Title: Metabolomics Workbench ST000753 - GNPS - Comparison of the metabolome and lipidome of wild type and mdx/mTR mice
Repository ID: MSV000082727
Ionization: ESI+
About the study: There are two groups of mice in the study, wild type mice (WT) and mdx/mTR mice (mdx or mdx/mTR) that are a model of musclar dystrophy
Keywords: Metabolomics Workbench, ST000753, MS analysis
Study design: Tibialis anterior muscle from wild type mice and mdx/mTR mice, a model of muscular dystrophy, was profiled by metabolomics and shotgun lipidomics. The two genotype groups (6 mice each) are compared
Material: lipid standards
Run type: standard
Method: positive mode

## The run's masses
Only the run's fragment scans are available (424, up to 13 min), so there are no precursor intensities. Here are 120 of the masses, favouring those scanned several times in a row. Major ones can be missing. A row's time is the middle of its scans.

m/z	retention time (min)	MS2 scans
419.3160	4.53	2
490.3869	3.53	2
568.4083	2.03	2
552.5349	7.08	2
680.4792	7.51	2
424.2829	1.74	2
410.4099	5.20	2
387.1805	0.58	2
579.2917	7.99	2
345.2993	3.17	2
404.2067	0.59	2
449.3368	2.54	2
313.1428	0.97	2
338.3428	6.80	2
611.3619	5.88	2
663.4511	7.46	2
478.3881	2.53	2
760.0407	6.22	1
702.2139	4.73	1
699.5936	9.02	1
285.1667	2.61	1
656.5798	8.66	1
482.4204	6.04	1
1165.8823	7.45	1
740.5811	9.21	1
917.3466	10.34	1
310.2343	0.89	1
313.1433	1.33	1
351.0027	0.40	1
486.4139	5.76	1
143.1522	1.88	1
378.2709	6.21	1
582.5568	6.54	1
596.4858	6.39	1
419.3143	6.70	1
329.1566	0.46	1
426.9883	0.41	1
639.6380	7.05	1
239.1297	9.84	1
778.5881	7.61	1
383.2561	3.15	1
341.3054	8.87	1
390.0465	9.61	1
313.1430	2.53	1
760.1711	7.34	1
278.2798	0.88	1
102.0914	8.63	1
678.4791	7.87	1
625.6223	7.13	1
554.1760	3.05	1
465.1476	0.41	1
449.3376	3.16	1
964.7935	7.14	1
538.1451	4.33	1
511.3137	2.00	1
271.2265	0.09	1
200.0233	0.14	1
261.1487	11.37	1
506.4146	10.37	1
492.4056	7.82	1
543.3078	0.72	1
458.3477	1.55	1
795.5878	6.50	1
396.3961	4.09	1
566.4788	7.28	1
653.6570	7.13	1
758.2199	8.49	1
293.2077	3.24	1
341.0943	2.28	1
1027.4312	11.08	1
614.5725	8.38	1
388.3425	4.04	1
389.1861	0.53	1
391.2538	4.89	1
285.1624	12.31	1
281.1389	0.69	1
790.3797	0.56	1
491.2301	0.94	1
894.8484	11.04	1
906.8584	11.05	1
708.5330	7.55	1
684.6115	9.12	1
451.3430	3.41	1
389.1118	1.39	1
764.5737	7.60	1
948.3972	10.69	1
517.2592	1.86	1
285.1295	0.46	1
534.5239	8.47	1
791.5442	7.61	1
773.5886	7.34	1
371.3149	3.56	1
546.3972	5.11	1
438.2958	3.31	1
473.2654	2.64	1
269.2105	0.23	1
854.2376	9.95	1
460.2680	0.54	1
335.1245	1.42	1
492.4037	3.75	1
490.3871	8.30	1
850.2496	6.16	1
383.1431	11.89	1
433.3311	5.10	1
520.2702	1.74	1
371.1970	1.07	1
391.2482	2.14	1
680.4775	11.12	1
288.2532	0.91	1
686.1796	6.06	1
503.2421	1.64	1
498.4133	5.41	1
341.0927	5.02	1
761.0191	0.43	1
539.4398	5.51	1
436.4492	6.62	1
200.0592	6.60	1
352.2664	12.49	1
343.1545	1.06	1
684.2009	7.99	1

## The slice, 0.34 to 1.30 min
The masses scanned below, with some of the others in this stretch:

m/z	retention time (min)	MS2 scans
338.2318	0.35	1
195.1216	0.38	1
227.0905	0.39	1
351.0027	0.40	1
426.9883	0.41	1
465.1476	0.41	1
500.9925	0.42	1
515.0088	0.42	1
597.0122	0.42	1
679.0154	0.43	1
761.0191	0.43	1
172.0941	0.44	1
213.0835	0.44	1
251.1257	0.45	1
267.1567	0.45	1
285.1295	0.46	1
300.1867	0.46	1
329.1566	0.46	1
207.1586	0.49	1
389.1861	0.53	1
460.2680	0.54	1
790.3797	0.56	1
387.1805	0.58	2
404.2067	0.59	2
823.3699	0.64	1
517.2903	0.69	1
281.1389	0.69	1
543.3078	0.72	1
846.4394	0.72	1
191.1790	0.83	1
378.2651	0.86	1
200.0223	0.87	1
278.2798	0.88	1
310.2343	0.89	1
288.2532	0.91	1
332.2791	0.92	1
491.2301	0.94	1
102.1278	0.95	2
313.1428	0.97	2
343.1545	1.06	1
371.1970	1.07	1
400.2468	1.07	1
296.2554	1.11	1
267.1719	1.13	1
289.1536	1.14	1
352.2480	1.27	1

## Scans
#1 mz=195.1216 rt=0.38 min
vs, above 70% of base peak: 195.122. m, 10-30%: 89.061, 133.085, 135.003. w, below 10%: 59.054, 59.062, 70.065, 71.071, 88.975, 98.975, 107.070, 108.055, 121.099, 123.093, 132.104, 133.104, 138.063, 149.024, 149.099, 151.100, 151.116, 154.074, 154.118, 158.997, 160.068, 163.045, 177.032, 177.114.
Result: Low-mass fragments fit 108.055 C5H6N3+, 107.070 C4H11O3+, 70.065 C4H8N+.

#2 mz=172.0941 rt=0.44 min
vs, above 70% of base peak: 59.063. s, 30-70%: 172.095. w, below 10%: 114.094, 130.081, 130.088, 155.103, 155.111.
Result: Ion formula probably C6H15NNaO3+. This ion alone may not settle the call. Some main peaks are unassigned, so the spectrum may be mixed.

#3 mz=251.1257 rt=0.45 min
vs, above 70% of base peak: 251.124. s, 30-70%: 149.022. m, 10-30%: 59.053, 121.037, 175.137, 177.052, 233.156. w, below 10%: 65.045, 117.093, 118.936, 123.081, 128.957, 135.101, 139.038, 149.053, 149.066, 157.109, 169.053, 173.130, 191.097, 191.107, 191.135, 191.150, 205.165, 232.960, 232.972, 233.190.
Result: Ion formula probably C12H20NaO4+.

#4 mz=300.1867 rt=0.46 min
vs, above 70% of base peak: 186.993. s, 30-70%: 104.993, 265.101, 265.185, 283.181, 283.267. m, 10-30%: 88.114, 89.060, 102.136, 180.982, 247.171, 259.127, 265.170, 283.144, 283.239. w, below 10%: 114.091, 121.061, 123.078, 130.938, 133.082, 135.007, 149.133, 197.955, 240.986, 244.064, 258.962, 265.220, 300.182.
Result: Low-mass fragments fit 89.060 C4H9O2+.

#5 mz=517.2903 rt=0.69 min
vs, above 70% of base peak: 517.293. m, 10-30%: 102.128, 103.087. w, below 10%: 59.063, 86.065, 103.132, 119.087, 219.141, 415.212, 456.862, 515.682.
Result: Low-mass fragments fit 103.087 C4H11N2O+, 102.128 C6H16N+.

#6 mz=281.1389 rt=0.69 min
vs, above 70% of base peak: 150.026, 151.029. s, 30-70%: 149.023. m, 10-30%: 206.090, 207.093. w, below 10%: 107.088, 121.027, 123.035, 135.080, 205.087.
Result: Composition C15H21O5+; not identified further. This scan alone may not settle the call. Some main peaks are unassigned, so the spectrum may be mixed.

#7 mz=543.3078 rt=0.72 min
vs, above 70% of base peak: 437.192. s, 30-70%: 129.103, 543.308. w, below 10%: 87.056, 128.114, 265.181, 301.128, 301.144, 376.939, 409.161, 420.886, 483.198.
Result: Low-mass fragments fit 129.103 C6H13N2O+, 87.056 C3H7N2O+.

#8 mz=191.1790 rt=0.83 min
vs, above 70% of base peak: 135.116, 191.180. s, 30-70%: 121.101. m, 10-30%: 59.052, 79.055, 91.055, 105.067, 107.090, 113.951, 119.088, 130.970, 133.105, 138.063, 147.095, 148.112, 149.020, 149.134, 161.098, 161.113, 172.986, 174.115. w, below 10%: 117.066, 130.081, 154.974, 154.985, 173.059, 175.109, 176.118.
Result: Ion formula probably C14H23+.

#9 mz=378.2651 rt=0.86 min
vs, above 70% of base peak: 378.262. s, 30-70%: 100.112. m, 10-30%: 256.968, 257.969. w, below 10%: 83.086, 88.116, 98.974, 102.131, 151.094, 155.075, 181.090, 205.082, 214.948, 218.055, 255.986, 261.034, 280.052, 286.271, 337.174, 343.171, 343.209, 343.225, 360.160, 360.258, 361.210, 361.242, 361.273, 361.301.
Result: Ranked ion formulas (unconfirmed): C22H36NO4+ 0.19. Low-mass fragments fit 100.112 C6H14N+, 83.086 C6H11+.

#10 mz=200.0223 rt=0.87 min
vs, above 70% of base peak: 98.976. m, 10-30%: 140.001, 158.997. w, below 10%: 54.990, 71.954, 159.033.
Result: Probably not a sample metabolite as such: calcium adduct ion, CaC6H10NO4+. Confidence 0.80.

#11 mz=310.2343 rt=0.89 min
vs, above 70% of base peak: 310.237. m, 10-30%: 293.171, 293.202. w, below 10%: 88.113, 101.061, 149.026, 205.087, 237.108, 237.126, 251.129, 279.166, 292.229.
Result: Composition C16H33NNaO3+; not identified further. This ion alone may not settle the call.

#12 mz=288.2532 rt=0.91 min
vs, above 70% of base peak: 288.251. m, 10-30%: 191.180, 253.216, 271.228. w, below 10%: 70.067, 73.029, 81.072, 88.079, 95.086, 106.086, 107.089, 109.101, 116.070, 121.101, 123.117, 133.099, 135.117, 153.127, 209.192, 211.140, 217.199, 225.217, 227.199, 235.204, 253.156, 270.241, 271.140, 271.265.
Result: Ranked ion formulas (unconfirmed): C16H34NO3+ 0.91. If right, neutral C16H33NO3, [M+H]+. Under C16H34NO3+: assigned product ions: 271.228 C16H31O3+, 253.216 C16H29O2+, 191.180 C14H23+, 153.127 C10H17O+, 135.117 C10H15+, 123.117 C9H15+, 121.101 C9H13+, 116.070 C5H10NO2+, 109.101 C8H13+, 106.086 C4H12NO2+, 95.086 C7H11+, 73.029 C3H5O2+. Losses from the precursor: NH3 to 271.228, H2O + NH3 to 253.216.

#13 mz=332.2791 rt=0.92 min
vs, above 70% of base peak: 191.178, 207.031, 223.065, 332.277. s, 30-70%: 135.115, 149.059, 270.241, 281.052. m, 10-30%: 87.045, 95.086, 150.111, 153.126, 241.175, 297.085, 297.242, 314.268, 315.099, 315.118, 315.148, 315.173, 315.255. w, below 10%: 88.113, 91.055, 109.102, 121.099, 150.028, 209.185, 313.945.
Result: Reads as metal adduct ion. This scan alone may not settle the call. Confidence 0.85.

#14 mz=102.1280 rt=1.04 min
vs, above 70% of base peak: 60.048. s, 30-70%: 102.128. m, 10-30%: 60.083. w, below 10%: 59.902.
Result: Ion formula probably C6H16N+.

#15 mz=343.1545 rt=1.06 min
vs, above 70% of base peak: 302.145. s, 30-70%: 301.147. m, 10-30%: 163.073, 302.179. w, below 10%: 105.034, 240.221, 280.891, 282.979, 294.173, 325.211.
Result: Ion formula probably C20H23O5+. This scan alone may not settle the call. Some main peaks are unassigned, so the spectrum may be mixed.

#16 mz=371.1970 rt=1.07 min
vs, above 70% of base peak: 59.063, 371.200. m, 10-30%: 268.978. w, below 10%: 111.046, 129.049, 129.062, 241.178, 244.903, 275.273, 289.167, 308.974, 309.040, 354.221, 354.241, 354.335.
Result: Ion formula probably C21H27N2O4+. This ion alone may not settle the call.

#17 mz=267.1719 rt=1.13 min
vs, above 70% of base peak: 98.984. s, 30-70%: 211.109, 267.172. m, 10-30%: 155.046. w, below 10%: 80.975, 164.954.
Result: C12H27O4P, seen as [M+H]+; assigned to Tributyl phosphate, CCCCOP(=O)(OCCCC)OCCCC. Confidence 0.92.
Assigned peaks: 98.984 H4O4P+; 155.046 C4H12O4P+; 211.109 C8H20O4P+ (piece *OP(=O)(OCCCC)OCCCC); 267.172 C12H28O4P+ precursor
Candidates for C12H27O4P [M+H]+, with the chance of each: Tributyl phosphate, CCCCOP(=O)(OCCCC)OCCCC (0.92); other (0.08)

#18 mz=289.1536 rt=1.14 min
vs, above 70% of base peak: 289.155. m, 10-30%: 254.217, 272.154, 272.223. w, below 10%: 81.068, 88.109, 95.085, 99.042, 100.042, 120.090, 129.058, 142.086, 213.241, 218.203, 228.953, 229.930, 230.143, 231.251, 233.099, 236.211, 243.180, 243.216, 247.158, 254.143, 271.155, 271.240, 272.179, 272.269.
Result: Comes out with scan 17, and the two masses fit one molecule, C12H27O4P, as [M+H]+ there and [M+Na]+ here. The ion is then C12H27NaO4P+.

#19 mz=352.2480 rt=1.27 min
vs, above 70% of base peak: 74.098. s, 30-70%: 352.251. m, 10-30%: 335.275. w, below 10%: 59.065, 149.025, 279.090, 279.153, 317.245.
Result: Ion formula probably C20H34NO4+. This spectrum alone may not be enough to confirm it. Some main peaks are unassigned, so the spectrum may be mixed.

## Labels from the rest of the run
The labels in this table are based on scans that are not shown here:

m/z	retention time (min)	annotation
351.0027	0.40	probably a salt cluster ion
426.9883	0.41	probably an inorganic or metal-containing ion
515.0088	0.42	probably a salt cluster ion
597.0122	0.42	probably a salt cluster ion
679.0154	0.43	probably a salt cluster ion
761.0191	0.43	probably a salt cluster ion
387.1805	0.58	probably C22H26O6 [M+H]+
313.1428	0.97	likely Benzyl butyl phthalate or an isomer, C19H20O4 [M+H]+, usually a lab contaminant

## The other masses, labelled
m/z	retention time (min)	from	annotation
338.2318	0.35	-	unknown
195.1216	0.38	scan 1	unknown
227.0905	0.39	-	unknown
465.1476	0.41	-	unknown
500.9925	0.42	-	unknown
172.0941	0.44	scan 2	tentatively C6H15NNaO3+ (the spectrum may be mixed)
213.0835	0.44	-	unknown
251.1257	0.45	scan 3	tentatively C12H20NaO4+
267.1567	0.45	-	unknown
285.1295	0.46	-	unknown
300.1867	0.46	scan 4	unknown
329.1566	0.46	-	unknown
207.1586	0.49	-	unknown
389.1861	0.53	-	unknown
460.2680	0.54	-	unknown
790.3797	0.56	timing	probably [2M+NH4]+ of the molecule that gives 387.1805 (C22H26O6)
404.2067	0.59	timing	probably [M+NH4]+ of the molecule that gives 387.1805 (C22H26O6)
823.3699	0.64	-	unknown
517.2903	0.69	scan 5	unknown
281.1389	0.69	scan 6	probably C15H21O5+ (the spectrum may be mixed)
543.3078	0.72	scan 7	unknown
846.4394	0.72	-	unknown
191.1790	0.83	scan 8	tentatively C14H23+
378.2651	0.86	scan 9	unknown
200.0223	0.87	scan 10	probably a calcium adduct ion
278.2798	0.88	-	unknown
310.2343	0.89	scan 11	probably C16H33NNaO3+
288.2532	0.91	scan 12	unknown
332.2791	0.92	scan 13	probably a metal adduct ion
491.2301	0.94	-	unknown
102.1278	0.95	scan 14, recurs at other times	tentatively C6H16N+ (perhaps background, or a peak's tail)
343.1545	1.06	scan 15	tentatively C20H23O5+ (the spectrum may be mixed)
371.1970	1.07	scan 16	tentatively C21H27N2O4+
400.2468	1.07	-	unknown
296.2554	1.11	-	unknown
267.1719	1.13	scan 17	Tributyl phosphate, C12H27O4P [M+H]+, usually a lab contaminant
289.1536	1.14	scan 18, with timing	probably [M+Na]+ of the molecule that gives 267.1719 (Tributyl phosphate), usually a lab contaminant
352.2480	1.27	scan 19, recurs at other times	tentatively C20H34NO4+ (the spectrum may be mixed) (perhaps background, or a peak's tail)

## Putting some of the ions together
- At 0.58 min, 3 masses probably come from one molecule, C22H26O6: 387.1805 [M+H]+, 404.2067 [M+NH4]+ and 790.3797 [2M+NH4]+.
- At 1.13 min, 2 masses probably come from one molecule, Tributyl phosphate (C12H27O4P), usually a lab contaminant: 267.1719 [M+H]+ and 289.1536 [M+Na]+.